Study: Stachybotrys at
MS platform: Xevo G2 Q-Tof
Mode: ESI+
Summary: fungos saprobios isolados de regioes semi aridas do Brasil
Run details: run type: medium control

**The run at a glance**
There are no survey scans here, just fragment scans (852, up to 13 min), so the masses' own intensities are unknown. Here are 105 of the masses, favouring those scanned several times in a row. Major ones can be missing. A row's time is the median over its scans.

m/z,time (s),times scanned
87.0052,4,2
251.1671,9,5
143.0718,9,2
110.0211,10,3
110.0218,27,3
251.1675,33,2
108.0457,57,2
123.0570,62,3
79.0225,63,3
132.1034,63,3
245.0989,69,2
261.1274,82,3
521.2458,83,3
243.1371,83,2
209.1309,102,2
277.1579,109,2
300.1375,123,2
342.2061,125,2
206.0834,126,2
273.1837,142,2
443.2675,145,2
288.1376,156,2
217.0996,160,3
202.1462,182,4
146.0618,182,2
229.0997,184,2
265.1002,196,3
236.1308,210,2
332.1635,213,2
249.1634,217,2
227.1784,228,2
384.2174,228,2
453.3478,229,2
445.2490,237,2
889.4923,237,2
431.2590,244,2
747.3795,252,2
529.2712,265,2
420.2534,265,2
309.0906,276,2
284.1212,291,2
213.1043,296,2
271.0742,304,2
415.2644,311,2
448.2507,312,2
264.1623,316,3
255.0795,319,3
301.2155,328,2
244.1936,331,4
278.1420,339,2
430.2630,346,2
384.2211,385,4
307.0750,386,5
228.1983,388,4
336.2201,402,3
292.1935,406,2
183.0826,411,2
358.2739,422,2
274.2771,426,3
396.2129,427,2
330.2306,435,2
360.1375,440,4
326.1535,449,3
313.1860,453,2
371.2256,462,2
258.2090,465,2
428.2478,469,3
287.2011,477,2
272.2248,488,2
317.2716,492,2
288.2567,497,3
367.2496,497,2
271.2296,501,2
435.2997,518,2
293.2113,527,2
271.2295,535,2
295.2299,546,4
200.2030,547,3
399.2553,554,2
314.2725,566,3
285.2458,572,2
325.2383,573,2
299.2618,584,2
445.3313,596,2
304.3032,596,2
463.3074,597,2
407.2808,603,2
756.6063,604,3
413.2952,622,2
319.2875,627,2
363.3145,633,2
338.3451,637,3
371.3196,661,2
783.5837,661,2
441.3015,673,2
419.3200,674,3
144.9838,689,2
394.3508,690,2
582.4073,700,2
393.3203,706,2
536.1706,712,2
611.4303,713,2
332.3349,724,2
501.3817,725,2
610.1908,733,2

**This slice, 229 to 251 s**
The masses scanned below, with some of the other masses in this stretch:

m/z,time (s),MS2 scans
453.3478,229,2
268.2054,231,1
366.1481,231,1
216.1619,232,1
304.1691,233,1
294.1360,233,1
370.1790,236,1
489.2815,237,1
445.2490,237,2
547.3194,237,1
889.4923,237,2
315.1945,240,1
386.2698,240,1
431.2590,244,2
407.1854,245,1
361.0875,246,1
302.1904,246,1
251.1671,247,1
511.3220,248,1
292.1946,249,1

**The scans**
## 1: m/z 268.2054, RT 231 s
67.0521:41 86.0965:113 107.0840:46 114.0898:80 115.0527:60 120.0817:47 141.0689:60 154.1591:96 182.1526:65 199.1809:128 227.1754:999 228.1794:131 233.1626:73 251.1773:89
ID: Best ion formula, uncertain: C14H26N3O2+. This ion alone may not settle the call. Estimated probability 0.69.
Assigned peaks:
- m/z 86.0965 C5H12N+
- m/z 141.0689 C11H9+
- m/z 154.1591 C10H20N+
- m/z 182.1526 C11H20NO+ (C3H6N2O lost)
- m/z 199.1809 C11H23N2O+ (C3H3NO lost)
- m/z 227.1754 C12H23N2O2+ (C2H3N lost)

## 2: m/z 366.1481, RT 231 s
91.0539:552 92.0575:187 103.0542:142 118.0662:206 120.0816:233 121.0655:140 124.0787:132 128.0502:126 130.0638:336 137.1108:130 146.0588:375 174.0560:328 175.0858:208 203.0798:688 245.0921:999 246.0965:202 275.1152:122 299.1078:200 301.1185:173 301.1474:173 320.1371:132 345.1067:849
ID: Ion C20H20N3O4+, likely [M+H]+ of C20H19N3O4; structure open. Estimated probability 0.81.
Assigned peaks:
- m/z 91.0539 C7H7+
- m/z 103.0542 C8H7+
- m/z 120.0816 C8H10N+
- m/z 121.0655 C8H9O+
- m/z 128.0502 C9H6N+
- m/z 130.0638 C9H8N+
- m/z 146.0588 C9H8NO+
- m/z 175.0858 C10H11N2O+
- m/z 203.0798 C11H11N2O2+
- m/z 245.0921 C13H13N2O3+
- m/z 275.1152 C15H17NO4+•
- m/z 301.1185 C16H17N2O4+ (C4H3N lost)
- m/z 320.1371 C19H18N3O2+ (CH2O2 lost)
Possible structures for C20H19N3O4 [M+H]+ (probability):
- Raistrickindole A, O=C1C(Cc2ccccc2)N=C(O)C2CC3(O)c4ccccc4NC3ON12: 0.15
- other: 0.85

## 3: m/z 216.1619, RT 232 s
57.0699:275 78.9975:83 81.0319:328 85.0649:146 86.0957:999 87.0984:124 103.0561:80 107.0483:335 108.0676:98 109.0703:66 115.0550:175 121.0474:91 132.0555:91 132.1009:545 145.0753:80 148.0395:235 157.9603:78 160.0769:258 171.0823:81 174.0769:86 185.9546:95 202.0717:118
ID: Ion C11H22NO3+, likely [M+H]+ of C11H21NO3; structure open. Estimated probability 0.71.
Assigned peaks:
- m/z 57.0699 C4H9+
- m/z 85.0649 C5H9O+
- m/z 86.0957 C5H12N+
- m/z 107.0483 C7H7O+
- m/z 115.0550 C9H7+
- m/z 132.1009 C6H14NO2+ (C5H8O lost)

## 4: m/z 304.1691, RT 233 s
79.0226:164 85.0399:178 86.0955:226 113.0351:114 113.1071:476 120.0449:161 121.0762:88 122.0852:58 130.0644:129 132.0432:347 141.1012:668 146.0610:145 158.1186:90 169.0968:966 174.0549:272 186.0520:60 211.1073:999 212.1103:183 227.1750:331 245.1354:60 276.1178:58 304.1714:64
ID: Ion C16H22N3O3+, likely [M+H]+ of C16H21N3O3; structure open. Estimated probability 0.91. Class: Carboxylic acids and derivatives.
Assigned peaks:
- m/z 85.0399 C3H5N2O+
- m/z 86.0955 C5H12N+
- m/z 113.0351 C4H5N2O2+
- m/z 113.1071 C6H13N2+
- m/z 120.0449 C7H6NO+
- m/z 121.0762 C7H9N2+
- m/z 130.0644 C9H8N+
- m/z 132.0432 C8H6NO+
- m/z 141.1012 C7H13N2O+
- m/z 169.0968 C8H13N2O2+
- m/z 174.0549 C10H8NO2+
- m/z 211.1073 C10H15N2O3+ (C6H7N lost)
Possible structures for C16H21N3O3 [M+H]+ (probability):
- CC(C)CC1NC(=O)C(CC(=O)Nc2ccccc2)NC1=O (in silico): 0.16
- other: 0.84

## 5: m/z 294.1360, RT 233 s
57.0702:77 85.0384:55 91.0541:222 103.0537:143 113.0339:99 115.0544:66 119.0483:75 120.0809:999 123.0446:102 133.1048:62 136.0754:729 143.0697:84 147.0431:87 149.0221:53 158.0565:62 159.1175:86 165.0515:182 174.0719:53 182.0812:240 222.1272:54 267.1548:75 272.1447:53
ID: Ion C15H20NO5+, likely [M+H]+ of C15H19NO5; structure open. Estimated probability 0.98.
Assigned peaks:
- m/z 57.0702 C4H9+
- m/z 91.0541 C7H7+
- m/z 103.0537 C8H7+
- m/z 115.0544 C9H7+
- m/z 119.0483 C8H7O+
- m/z 120.0809 C8H10N+
- m/z 123.0446 C7H7O2+
- m/z 136.0754 C8H10NO+
- m/z 143.0697 C7H11O3+
- m/z 147.0431 C9H7O2+
- m/z 149.0221 C8H5O3+
- m/z 159.1175 C12H15+
- m/z 182.0812 C9H12NO3+

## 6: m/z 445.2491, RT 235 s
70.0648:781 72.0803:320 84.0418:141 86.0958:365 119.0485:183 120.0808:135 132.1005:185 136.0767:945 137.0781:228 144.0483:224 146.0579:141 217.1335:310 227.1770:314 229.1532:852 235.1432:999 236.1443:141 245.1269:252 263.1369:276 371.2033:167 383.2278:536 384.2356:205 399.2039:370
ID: Neutral losses: C2H6O to 399.2039. By mass alone: 120.0808 C8H10N+, 86.0958 C5H12N+, 72.0803 C4H10N+, 70.0648 C4H8N+. Often a marker: 86.0958 (leucine or isoleucine immonium), 70.0648 (proline immonium); isomers are possible. Formula: undetermined. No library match.

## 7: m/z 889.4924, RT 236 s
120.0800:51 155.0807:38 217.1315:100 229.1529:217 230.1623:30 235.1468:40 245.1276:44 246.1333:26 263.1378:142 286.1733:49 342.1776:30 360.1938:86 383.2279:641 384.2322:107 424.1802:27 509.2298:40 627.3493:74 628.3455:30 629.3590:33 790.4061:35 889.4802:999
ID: Tentatively CCC(C)C(NC(=O)C1CCCN1C(=O)CNC(=O)C1CCCN1C(=O)C(Cc1ccccc1)NC(=O)C1CCCN1C(=O)C(Cc1ccc(O)cc1)NC(=O)C(N)C(C)C)C(=O)O or a related isomer (C46H64N8O10, [M+H]+). Estimated probability 0.51.
Assigned peaks:
- m/z 120.0800 C8H10N+
- m/z 155.0807 C7H11N2O2+
- m/z 235.1468 C18H19+
- m/z 245.1276 C14H17N2O2+
- m/z 263.1378 C14H19N2O3+
- m/z 286.1733 C8H24N5O6+
- m/z 342.1776 C14H24N5O5+
- m/z 790.4061 C42H56N5O10+ (C4H9N3 lost)
- m/z 889.4802 C46H65N8O10+ (precursor)
Possible structures for C46H64N8O10 [M+H]+ (probability):
- CCC(C)C(NC(=O)C1CCCN1C(=O)CNC(=O)C1CCCN1C(=O)C(Cc1ccccc1)NC(=O)C1CCCN1C(=O)C(Cc1ccc(O)cc1)NC(=O)C(N)C(C)C)C(=O)O: 0.38
- other: 0.62

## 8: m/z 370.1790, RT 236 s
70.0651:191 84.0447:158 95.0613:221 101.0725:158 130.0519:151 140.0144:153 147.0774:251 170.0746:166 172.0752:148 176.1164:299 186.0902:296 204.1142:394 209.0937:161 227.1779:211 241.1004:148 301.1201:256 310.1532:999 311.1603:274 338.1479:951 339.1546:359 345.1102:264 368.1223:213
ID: Neutral losses: CH4O to 338.1479, C2H4O2 to 310.1532. By mass alone: 84.0447 C4H6NO+, 70.0651 C4H8N+. Often a marker: 84.0447 (glutamate or glutamine fragment), 70.0651 (proline immonium); isomers are possible. Formula: undetermined. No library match.

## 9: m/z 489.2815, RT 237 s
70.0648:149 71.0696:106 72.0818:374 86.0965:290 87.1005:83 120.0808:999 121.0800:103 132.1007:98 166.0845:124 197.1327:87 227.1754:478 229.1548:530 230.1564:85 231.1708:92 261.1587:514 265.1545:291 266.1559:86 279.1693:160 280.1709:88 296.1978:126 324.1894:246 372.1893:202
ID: By mass alone: 120.0808 C8H10N+, 86.0965 C5H12N+, 70.0648 C4H8N+. Often a marker: 120.0808 (phenylalanine immonium), 86.0965 (leucine or isoleucine immonium); isomers are possible. Ranked ion formulas (unconfirmed): C27H41N2O4S+, score 0.09. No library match.

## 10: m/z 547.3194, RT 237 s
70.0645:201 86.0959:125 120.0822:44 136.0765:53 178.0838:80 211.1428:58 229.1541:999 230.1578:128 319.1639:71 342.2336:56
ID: Ion C28H43N4O7+, likely [M+H]+ of C28H42N4O7; structure open. Estimated probability 0.94.
Assigned peaks:
- m/z 70.0645 C4H8N+
- m/z 86.0959 C5H12N+
- m/z 136.0765 C8H10NO+
- m/z 211.1428 C11H19N2O2+
- m/z 229.1541 C11H21N2O3+
- m/z 319.1639 C17H23N2O4+

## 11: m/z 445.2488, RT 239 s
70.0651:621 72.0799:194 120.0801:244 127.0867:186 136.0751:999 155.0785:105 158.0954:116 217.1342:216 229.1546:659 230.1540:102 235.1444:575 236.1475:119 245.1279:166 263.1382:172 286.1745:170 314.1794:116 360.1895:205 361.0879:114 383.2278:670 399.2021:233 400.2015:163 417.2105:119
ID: Neutral losses: C2H4 to 417.2105, C2H6O to 399.2021. By mass alone: 158.0954 C11H12N+, 127.0867 C6H11N2O+, 120.0801 C8H10N+, 72.0799 C4H10N+, 70.0651 C4H8N+. Often a marker: 120.0801 (phenylalanine immonium), 70.0651 (proline immonium); isomers are possible. Ranked ion formulas (unconfirmed): C23H33N4O5+, score 0.14. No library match.

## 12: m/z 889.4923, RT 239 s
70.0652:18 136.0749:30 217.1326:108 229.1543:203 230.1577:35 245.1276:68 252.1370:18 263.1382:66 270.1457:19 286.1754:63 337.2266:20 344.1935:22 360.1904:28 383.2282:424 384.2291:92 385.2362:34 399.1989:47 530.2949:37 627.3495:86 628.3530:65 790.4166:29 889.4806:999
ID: Tentatively CCC(C)C(NC(=O)C1CCCN1C(=O)CNC(=O)C1CCCN1C(=O)C(Cc1ccccc1)NC(=O)C1CCCN1C(=O)C(Cc1ccc(O)cc1)NC(=O)C(N)C(C)C)C(=O)O or a related isomer (C46H64N8O10, [M+H]+). Estimated probability 0.51.
Assigned peaks:
- m/z 70.0652 C4H8N+
- m/z 136.0749 C8H10NO+
- m/z 217.1326 C13H17N2O+
- m/z 229.1543 C11H21N2O3+
- m/z 245.1276 C14H17N2O2+
- m/z 252.1370 C17H18NO+
- m/z 263.1382 C14H19N2O3+
- m/z 337.2266 C22H29N2O+
- m/z 628.3530 C29H50N5O10+
- m/z 790.4166 C41H56N7O9+ (C5H9NO lost)
- m/z 889.4806 C46H65N8O10+ (precursor)
Possible structures for C46H64N8O10 [M+H]+ (probability):
- CCC(C)C(NC(=O)C1CCCN1C(=O)CNC(=O)C1CCCN1C(=O)C(Cc1ccccc1)NC(=O)C1CCCN1C(=O)C(Cc1ccc(O)cc1)NC(=O)C(N)C(C)C)C(=O)O: 0.38
- other: 0.62

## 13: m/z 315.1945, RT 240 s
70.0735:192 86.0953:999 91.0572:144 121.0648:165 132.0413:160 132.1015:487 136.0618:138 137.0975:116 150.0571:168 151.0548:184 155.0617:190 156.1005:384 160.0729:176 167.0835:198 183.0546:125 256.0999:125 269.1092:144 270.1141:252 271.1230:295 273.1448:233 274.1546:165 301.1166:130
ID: Neutral losses: C3H6 to 273.1448. By mass alone: 86.0953 C5H12N+. Often a marker: 86.0953 (leucine or isoleucine immonium); isomers are possible. Ranked ion formulas (unconfirmed): C15H27N2O5+, score 0.18. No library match.

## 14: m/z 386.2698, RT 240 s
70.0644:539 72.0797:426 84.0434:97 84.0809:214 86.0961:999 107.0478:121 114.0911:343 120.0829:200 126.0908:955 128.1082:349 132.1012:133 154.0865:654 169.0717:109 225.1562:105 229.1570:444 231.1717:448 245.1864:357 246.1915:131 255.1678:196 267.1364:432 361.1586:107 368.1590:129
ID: By mass alone: 154.0865 C8H12NO2+, 86.0961 C5H12N+, 84.0809 C5H10N+, 72.0797 C4H10N+, 70.0644 C4H8N+. Often a marker: 86.0961 (leucine or isoleucine immonium), 84.0809 (lysine or pipecolate immonium), 70.0644 (proline immonium); isomers are possible. Formula: undetermined. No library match.

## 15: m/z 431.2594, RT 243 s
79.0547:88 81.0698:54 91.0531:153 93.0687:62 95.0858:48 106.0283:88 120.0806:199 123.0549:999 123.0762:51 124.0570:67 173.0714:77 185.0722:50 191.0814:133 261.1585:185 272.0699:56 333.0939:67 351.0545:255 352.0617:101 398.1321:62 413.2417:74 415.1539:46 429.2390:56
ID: By mass alone: 120.0806 C8H10N+, 81.0698 C6H9+, 79.0547 C6H7+. Often a marker: 120.0806 (phenylalanine immonium); isomers are possible. Formula: undetermined. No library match.

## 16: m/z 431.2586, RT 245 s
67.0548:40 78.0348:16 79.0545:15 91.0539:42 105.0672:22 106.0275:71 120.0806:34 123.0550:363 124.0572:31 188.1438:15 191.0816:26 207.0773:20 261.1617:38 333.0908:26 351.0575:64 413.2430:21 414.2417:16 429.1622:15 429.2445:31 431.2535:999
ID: By mass alone: 120.0806 C8H10N+, 91.0539 C7H7+, 67.0548 C5H7+. Ranked ion formulas (unconfirmed): C24H35N2O5+, score 0.19. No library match.

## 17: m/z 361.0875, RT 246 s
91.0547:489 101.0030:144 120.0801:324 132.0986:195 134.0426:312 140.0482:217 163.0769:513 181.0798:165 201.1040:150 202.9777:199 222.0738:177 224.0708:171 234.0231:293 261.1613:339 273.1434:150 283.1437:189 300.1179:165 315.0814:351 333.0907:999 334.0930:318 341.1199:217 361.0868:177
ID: By mass alone: 120.0801 C8H10N+, 91.0547 C7H7+. Often a marker: 120.0801 (phenylalanine immonium), 91.0547 (benzyl or tropylium); isomers are possible. Formula: undetermined. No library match.

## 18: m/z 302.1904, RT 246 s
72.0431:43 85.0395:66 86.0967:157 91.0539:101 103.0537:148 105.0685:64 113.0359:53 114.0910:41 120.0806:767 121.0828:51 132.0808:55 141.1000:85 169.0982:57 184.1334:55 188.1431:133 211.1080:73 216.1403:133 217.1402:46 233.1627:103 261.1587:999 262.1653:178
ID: By mass alone: 132.0808 C9H10N+, 120.0806 C8H10N+, 103.0537 C8H7+, 91.0539 C7H7+, 86.0967 C5H12N+, 85.0395 C3H5N2O+. Often a marker: 120.0806 (phenylalanine immonium), 86.0967 (leucine or isoleucine immonium); isomers are possible. Formula: undetermined. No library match.

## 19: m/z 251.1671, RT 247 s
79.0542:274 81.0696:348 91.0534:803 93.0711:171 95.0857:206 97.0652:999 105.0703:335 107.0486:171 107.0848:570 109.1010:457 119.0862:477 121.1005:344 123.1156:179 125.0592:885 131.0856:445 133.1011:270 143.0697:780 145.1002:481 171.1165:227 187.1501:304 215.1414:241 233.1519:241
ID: Ion formula C15H23O3+; adduct and structure open. Estimated probability 1.00.
Assigned peaks:
- m/z 79.0542 C6H7+
- m/z 81.0696 C6H9+
- m/z 91.0534 C7H7+
- m/z 95.0857 C7H11+
- m/z 97.0652 C6H9O+
- m/z 105.0703 C8H9+
- m/z 107.0486 C7H7O+
- m/z 107.0848 C8H11+
- m/z 109.1010 C8H13+
- m/z 119.0862 C9H11+
- m/z 121.1005 C9H13+
- m/z 123.1156 C9H15+
- m/z 125.0592 C7H9O2+
- m/z 131.0856 C10H11+
- m/z 133.1011 C10H13+
- m/z 143.0697 C7H11O3+
- m/z 145.1002 C11H13+
- m/z 171.1165 C13H15+
- m/z 215.1414 C15H19O+ (2 H2O lost)
- m/z 233.1519 C15H21O2+ (H2O lost)

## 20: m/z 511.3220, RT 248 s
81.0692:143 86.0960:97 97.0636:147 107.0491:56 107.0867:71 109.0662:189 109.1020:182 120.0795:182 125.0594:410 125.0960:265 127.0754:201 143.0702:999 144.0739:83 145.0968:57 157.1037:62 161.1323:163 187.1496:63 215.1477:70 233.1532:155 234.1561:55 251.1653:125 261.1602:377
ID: By mass alone: 161.1323 C12H17+, 109.1020 C8H13+, 86.0960 C5H12N+, 81.0692 C6H9+. Formula: undetermined. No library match.

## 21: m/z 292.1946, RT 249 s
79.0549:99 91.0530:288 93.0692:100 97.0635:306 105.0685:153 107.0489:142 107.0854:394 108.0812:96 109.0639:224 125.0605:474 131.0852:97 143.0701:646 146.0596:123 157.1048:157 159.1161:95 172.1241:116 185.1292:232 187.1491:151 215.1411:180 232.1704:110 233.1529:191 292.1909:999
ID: Ion formula C17H26NO3+; adduct and structure open. Estimated probability 0.99.
Assigned peaks:
- m/z 79.0549 C6H7+
- m/z 91.0530 C7H7+
- m/z 93.0692 C7H9+
- m/z 97.0635 C6H9O+
- m/z 107.0489 C7H7O+
- m/z 107.0854 C8H11+
- m/z 108.0812 C7H10N+
- m/z 109.0639 C7H9O+
- m/z 125.0605 C7H9O2+
- m/z 131.0852 C10H11+
- m/z 143.0701 C7H11O3+
- m/z 146.0596 C9H8NO+
- m/z 159.1161 C12H15+
- m/z 172.1241 C13H16+•
- m/z 215.1411 C15H19O+ (C2H7NO2 lost)
- m/z 232.1704 C15H22NO+ (C2H4O2 lost)
- m/z 233.1529 C15H21O2+ (C2H5NO lost)
- m/z 292.1909 C17H26NO3+ (precursor)

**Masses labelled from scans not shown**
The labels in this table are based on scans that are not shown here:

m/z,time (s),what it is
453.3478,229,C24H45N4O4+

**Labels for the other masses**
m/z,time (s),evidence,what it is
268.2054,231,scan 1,tentatively C14H26N3O2+
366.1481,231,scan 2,probably C20H19N3O4 [M+H]+
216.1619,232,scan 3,probably C11H21NO3 [M+H]+
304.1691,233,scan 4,probably C16H21N3O3 [M+H]+
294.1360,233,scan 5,probably C15H19NO5 [M+H]+
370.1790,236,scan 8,unknown
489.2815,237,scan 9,unknown
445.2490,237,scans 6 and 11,unknown
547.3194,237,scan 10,probably C28H42N4O7 [M+H]+
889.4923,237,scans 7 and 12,"tentatively CCC(C)C(NC(=O)C1CCCN1C(=O)CNC(=O)C1CCCN1C(=O)C(Cc1ccccc1)NC(=O)C1CCCN1C(=O)C(Cc1ccc(O)cc1)NC(=O)C(N)C(C)C)C(=O)O or an isomer, C46H64N8O10 [M+H]+"
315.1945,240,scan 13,unknown
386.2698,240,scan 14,unknown
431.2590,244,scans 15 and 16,unknown
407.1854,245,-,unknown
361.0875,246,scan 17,unknown
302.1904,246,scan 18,unknown
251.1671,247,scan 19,C15H23O3+
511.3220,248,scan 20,unknown
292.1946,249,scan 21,C17H26NO3+